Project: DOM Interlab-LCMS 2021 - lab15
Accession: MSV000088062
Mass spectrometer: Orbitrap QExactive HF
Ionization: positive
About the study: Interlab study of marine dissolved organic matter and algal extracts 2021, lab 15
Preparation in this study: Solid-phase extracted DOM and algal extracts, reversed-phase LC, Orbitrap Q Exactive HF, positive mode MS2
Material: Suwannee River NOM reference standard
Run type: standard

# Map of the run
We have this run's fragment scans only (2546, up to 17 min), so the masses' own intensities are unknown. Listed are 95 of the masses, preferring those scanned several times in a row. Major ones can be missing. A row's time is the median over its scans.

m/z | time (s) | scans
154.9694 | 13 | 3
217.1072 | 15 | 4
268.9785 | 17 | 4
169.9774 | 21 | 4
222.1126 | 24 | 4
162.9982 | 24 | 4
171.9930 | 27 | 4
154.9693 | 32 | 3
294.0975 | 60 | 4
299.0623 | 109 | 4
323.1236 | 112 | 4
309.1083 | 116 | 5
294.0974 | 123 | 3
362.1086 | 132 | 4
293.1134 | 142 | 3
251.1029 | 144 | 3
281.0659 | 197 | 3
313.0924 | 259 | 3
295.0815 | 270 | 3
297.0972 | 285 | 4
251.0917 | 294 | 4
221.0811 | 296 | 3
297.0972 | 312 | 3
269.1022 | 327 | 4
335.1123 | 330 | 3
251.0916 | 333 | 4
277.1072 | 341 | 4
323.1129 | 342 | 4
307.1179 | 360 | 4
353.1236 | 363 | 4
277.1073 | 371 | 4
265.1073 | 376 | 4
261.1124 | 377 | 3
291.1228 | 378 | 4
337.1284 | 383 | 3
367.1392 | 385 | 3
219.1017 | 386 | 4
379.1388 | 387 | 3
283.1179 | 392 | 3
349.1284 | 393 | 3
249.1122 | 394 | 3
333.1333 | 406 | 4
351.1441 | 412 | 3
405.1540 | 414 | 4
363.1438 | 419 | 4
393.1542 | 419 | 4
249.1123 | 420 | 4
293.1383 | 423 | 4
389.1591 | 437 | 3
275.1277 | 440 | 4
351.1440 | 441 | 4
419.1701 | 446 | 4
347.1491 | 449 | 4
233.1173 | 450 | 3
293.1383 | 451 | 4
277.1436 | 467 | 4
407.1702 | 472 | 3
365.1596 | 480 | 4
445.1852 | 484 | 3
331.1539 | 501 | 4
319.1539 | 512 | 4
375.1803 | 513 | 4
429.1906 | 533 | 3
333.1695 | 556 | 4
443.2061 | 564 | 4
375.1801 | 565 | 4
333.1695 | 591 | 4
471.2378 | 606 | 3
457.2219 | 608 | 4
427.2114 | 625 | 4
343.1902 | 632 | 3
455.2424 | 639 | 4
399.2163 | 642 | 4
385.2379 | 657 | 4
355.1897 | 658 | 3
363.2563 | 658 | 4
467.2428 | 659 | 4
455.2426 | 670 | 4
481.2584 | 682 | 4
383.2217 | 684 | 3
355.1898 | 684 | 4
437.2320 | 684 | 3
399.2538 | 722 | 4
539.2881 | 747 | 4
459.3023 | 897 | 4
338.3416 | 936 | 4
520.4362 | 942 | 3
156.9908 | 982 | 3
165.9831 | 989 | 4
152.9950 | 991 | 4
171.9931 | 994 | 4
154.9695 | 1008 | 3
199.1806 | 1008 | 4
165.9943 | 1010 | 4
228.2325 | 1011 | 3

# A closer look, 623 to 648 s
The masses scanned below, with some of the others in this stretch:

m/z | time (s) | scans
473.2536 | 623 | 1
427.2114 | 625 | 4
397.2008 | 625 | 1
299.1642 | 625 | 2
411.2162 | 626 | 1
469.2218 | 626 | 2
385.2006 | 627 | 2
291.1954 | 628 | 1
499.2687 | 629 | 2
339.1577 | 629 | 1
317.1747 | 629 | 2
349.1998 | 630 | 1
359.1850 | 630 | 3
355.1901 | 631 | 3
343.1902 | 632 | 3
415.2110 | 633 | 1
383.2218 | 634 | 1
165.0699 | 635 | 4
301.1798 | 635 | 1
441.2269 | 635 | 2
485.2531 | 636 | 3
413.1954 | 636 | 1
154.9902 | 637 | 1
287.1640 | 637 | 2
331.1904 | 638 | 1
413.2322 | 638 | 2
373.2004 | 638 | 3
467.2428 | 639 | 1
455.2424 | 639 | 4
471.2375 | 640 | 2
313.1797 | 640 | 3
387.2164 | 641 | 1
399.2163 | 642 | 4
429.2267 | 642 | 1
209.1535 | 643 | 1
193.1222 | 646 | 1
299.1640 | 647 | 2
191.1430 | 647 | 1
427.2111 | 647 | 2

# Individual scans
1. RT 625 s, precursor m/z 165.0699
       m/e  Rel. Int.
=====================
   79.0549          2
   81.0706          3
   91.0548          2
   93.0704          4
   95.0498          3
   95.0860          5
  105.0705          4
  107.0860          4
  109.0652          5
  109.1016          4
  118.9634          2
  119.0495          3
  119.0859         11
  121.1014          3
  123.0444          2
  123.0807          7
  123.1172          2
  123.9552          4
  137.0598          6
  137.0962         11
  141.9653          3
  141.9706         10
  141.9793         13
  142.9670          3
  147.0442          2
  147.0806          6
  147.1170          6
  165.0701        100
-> Fragments with one fitting formula: 91.0548 C7H7+. No confident formula. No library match.

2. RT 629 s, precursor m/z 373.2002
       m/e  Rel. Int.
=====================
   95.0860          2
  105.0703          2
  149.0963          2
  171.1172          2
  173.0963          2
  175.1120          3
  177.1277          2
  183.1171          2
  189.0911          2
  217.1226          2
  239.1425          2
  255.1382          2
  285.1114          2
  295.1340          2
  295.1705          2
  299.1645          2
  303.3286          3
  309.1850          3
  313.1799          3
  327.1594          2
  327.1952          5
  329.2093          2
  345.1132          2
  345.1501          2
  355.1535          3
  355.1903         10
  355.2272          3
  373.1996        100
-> Precursor loses H2O to 355.1903, CH2O2 to 327.1952, C2H4O2 to 313.1799, CH2O2 + H2O to 309.1850. Fragments with one fitting formula: 171.1172 C13H15+, 105.0703 C8H9+, 95.0860 C7H11+. Tentative formulas, best first: C17H30ClN4O3+, score 0.09. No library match.

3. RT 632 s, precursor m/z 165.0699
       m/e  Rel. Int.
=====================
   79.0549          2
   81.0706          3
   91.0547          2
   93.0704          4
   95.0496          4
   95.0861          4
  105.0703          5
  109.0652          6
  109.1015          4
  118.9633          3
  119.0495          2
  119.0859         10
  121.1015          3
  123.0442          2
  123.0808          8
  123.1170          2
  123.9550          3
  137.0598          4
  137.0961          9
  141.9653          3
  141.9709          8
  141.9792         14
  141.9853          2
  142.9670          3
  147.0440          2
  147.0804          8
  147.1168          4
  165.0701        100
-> Fragments with one fitting formula: 91.0547 C7H7+. No confident formula. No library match.

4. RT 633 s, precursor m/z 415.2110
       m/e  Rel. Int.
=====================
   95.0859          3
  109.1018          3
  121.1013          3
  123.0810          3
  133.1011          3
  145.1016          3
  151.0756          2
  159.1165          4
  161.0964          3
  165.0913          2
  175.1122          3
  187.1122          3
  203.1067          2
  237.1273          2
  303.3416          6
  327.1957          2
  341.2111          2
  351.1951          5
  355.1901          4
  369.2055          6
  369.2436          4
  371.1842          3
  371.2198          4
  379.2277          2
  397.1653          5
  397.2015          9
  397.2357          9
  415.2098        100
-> Precursor loses H2O to 397.2015, C2H2O3 to 341.2111. Fragments with one fitting formula: 145.1016 C11H13+, 123.0810 C8H11O+, 121.1013 C9H13+, 109.1018 C8H13+, 95.0859 C7H11+. No confident formula. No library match.

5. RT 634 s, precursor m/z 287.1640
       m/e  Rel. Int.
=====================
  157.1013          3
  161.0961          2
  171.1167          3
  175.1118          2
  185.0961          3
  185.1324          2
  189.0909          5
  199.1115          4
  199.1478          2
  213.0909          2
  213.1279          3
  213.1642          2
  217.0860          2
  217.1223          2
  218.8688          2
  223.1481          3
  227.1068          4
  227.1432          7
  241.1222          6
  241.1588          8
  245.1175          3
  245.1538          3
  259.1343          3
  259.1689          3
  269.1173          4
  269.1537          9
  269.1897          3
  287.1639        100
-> Composition C18H23O3+; not identified further. Estimated probability 1.00.
Peak assignments: m/z 157.1013 C12H13+; m/z 161.0961 C11H13O+; m/z 171.1167 C13H15+; m/z 175.1118 C12H15O+; m/z 185.0961 C13H13O+; m/z 185.1324 C14H17+; m/z 189.0909 C12H13O2+ (C6H10O lost); m/z 213.1279 C15H17O+ (C3H6O2 lost); m/z 213.1642 C16H21+ (C2H2O3 lost); m/z 217.0860 C13H13O3+ (C5H10 lost); m/z 217.1223 C14H17O2+ (C4H6O lost); m/z 227.1068 C15H15O2+ (C3H8O lost); m/z 227.1432 C16H19O+ (C2H4O2 lost); m/z 241.1588 C17H21O+ (CH2O2 lost); m/z 245.1175 C15H17O3+ (C3H6 lost); m/z 245.1538 C16H21O2+ (C2H2O lost); m/z 259.1343 C16H19O3+ (C2H4 lost); m/z 269.1537 C18H21O2+ (H2O lost); m/z 287.1639 C18H23O3+ precursor

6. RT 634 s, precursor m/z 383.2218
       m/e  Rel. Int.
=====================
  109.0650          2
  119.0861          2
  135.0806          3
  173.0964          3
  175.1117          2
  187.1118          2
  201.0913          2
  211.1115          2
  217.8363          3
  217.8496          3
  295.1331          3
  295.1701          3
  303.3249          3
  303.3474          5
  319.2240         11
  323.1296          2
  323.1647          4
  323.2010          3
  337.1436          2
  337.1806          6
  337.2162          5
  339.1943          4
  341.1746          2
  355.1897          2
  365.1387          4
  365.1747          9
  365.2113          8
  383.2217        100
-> Composition C24H31O4+; not identified further.

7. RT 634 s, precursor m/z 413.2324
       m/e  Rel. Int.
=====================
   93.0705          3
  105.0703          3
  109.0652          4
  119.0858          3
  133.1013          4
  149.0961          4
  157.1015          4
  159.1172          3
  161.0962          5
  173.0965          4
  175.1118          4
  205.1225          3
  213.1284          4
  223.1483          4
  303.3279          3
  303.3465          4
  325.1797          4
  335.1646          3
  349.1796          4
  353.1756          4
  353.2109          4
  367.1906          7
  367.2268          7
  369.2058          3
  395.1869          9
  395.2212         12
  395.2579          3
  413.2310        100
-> Fragments with one fitting formula: 159.1172 C12H15+, 157.1015 C12H13+, 133.1013 C10H13+, 119.0858 C9H11+, 109.0652 C7H9O+, 105.0703 C8H9+, 93.0705 C7H9+. No confident formula. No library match.

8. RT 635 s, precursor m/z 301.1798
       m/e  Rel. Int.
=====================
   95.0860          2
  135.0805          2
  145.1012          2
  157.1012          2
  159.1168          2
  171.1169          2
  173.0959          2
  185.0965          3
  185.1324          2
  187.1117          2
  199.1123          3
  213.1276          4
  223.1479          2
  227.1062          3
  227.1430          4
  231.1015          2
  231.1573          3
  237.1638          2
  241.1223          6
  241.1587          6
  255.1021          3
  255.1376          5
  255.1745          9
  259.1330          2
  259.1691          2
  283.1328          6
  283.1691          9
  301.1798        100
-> Composition C19H25O3+; not identified further. Estimated probability 1.00.
Peak assignments: m/z 95.0860 C7H11+; m/z 135.0805 C9H11O+; m/z 145.1012 C11H13+; m/z 157.1012 C12H13+; m/z 159.1168 C12H15+; m/z 171.1169 C13H15+; m/z 173.0959 C12H13O+; m/z 185.0965 C13H13O+; m/z 185.1324 C14H17+; m/z 187.1117 C13H15O+; m/z 199.1123 C14H15O+; m/z 213.1276 C15H17O+ (C4H8O2 lost); m/z 237.1638 C18H21+ (CH2O2 + H2O lost); m/z 255.1745 C18H23O+ (CH2O2 lost); m/z 259.1330 C16H19O3+ (C3H6 lost); m/z 301.1798 C19H25O3+ precursor

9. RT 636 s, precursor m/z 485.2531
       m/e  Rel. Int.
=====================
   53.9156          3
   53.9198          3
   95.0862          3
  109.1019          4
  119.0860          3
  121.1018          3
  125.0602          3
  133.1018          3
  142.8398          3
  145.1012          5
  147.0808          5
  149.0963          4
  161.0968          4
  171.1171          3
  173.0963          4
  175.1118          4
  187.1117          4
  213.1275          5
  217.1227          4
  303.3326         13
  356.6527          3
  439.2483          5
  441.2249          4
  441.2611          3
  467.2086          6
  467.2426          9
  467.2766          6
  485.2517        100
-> Precursor loses CH2O2 to 439.2483. Fragments with one fitting formula: 171.1171 C13H15+, 145.1012 C11H13+, 133.1018 C10H13+, 125.0602 C7H9O2+, 121.1018 C9H13+, 119.0860 C9H11+, 109.1019 C8H13+, 95.0862 C7H11+. No confident formula. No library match.

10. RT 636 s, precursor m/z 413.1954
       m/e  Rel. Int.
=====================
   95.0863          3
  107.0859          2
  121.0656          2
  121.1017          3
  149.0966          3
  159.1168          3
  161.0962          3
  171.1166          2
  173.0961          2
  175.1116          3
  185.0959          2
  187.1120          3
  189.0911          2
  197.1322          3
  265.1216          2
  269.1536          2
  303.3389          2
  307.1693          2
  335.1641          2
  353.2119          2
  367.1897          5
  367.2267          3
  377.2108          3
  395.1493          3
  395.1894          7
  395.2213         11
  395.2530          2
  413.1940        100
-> Fragments with one fitting formula: 149.0966 C10H13O+, 121.1017 C9H13+, 121.0656 C8H9O+, 107.0859 C8H11+, 95.0863 C7H11+. No confident formula. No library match.

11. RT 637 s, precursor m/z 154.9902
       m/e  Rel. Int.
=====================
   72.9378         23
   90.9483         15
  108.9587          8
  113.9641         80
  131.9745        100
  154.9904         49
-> Reads as inorganic or metal-containing ion. Estimated probability 0.80.

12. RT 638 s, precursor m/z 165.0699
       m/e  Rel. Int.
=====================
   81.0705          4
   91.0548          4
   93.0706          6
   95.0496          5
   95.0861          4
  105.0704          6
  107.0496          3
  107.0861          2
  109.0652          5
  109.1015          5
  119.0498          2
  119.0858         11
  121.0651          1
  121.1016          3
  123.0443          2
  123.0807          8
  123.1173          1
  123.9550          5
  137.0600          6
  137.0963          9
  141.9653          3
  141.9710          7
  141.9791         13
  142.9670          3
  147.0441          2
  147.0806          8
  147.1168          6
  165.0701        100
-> Ion formula probably C13H9+.

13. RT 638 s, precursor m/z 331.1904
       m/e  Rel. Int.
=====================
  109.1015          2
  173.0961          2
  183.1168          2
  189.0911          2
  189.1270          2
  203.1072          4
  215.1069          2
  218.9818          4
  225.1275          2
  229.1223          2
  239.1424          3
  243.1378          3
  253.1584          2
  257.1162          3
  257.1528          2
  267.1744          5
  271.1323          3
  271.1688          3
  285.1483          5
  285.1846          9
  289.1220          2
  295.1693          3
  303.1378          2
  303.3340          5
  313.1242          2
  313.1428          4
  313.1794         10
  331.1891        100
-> Precursor loses 2 H2O to 295.1693, CH2O2 + H2O to 267.1744. Fragments with one fitting formula: 109.1015 C8H13+. No confident formula. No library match.

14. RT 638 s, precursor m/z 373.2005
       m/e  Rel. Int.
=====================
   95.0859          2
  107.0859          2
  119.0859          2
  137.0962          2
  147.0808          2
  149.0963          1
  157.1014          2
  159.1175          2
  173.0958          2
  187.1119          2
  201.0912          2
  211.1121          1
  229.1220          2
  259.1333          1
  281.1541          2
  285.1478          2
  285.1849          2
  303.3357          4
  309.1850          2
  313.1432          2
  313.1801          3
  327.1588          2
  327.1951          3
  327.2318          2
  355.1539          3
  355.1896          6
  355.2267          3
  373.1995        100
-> Precursor loses C2H4O2 to 313.1801, CH2O2 + H2O to 309.1850. Fragments with one fitting formula: 159.1175 C12H15+, 157.1014 C12H13+, 119.0859 C9H11+, 107.0859 C8H11+, 95.0859 C7H11+. No confident formula. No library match.

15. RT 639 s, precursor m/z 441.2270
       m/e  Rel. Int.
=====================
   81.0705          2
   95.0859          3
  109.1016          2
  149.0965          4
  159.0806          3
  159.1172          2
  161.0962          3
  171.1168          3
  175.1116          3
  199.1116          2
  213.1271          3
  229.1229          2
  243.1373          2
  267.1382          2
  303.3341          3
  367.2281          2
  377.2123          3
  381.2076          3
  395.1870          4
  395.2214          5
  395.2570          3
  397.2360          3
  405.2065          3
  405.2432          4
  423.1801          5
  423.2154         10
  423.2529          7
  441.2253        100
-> Precursor loses 2 H2O to 405.2065, C2H6O to 395.1870, C2H4O2 to 381.2076, CH2O2 + H2O to 377.2123. Fragments with one fitting formula: 159.1172 C12H15+, 149.0965 C10H13O+, 109.1016 C8H13+, 95.0859 C7H11+, 81.0705 C6H9+. No confident formula. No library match.

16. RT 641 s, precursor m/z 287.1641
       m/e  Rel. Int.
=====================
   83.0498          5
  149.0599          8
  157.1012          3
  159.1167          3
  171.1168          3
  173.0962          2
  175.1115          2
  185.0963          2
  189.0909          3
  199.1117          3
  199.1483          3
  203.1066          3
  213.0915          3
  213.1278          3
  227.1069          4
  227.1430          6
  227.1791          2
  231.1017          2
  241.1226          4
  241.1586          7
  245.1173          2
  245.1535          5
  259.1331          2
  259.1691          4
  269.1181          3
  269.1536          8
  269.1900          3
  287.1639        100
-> Composition C18H23O3+; not identified further. A better scan would help confirm this. Estimated probability 0.97.
Peak assignments: m/z 83.0498 C5H7O+; m/z 149.0599 C9H9O2+; m/z 157.1012 C12H13+; m/z 159.1167 C12H15+; m/z 171.1168 C13H15+; m/z 173.0962 C12H13O+; m/z 185.0963 C13H13O+; m/z 189.0909 C12H13O2+ (C6H10O lost); m/z 199.1117 C14H15O+ (C4H8O2 lost); m/z 199.1483 C15H19+ (C3H4O3 lost); m/z 203.1066 C13H15O2+ (C5H8O lost); m/z 213.0915 C14H13O2+ (C4H10O lost); m/z 213.1278 C15H17O+ (C3H6O2 lost); m/z 227.1069 C15H15O2+ (C3H8O lost); m/z 231.1017 C14H15O3+ (C4H8 lost); m/z 241.1226 C16H17O2+ (C2H6O lost); m/z 245.1173 C15H17O3+ (C3H6 lost); m/z 259.1331 C16H19O3+ (C2H4 lost); m/z 287.1639 C18H23O3+ precursor

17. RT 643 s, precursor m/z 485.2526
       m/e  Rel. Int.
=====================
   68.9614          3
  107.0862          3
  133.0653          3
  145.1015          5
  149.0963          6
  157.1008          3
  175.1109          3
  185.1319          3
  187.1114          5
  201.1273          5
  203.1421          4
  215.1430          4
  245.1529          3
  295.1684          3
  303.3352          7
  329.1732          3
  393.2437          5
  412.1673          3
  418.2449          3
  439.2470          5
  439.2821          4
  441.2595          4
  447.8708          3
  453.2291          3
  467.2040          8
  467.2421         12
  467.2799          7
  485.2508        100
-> Precursor loses CH4O to 453.2291. Fragments with one fitting formula: 145.1015 C11H13+, 107.0862 C8H11+. No confident formula. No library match.

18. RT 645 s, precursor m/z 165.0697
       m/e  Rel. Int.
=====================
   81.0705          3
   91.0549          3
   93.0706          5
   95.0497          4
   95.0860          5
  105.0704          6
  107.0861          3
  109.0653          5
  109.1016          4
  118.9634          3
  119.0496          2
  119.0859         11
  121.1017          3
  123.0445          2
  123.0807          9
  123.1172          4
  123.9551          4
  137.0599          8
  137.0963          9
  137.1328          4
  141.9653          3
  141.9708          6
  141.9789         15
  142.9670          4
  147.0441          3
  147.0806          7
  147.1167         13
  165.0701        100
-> Fragments with one fitting formula: 91.0549 C7H7+. No confident formula. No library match.

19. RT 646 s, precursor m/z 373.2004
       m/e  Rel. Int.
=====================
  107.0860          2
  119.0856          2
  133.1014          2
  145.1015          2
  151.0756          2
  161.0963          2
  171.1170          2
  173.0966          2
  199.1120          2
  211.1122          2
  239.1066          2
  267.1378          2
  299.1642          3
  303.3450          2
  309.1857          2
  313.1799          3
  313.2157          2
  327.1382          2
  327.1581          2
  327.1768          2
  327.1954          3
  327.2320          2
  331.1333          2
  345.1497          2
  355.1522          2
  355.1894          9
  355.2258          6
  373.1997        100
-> Precursor loses CH2O2 to 327.1954, C2H4O2 to 313.1799, CH2O2 + H2O to 309.1857. Fragments with one fitting formula: 171.1170 C13H15+, 145.1015 C11H13+, 133.1014 C10H13+, 119.0856 C9H11+, 107.0860 C8H11+. No confident formula. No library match.

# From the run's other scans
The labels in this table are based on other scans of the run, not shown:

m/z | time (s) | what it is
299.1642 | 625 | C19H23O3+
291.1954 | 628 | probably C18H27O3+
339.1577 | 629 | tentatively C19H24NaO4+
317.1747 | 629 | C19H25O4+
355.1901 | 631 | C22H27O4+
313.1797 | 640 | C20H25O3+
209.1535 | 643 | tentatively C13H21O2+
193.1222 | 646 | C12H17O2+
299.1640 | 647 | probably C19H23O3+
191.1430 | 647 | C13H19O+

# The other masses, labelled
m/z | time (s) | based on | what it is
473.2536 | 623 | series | likely an ethoxylated polymer, in a series 44.026 Da apart in neutral mass
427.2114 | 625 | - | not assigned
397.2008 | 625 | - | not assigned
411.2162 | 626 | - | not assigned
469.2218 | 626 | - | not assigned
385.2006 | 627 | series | likely an ethoxylated polymer, in a series 44.026 Da apart in neutral mass
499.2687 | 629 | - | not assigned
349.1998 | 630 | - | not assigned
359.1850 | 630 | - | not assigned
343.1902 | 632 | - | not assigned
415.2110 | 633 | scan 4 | not assigned
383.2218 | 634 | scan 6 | probably C24H31O4+
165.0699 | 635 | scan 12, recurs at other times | tentatively C13H9+ (perhaps background, or a peak's tail)
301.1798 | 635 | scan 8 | C19H25O3+
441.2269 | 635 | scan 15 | not assigned
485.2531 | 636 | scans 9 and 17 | not assigned
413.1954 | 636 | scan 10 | not assigned
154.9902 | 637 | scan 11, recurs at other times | probably an inorganic or metal-containing ion (perhaps background, or a peak's tail)
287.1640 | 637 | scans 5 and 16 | C18H23O3+
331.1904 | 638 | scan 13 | not assigned
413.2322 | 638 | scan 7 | not assigned
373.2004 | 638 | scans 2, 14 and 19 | not assigned
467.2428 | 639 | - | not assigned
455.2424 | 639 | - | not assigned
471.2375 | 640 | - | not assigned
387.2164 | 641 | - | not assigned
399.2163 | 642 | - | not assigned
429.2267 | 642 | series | likely an ethoxylated polymer, in a series 44.026 Da apart in neutral mass
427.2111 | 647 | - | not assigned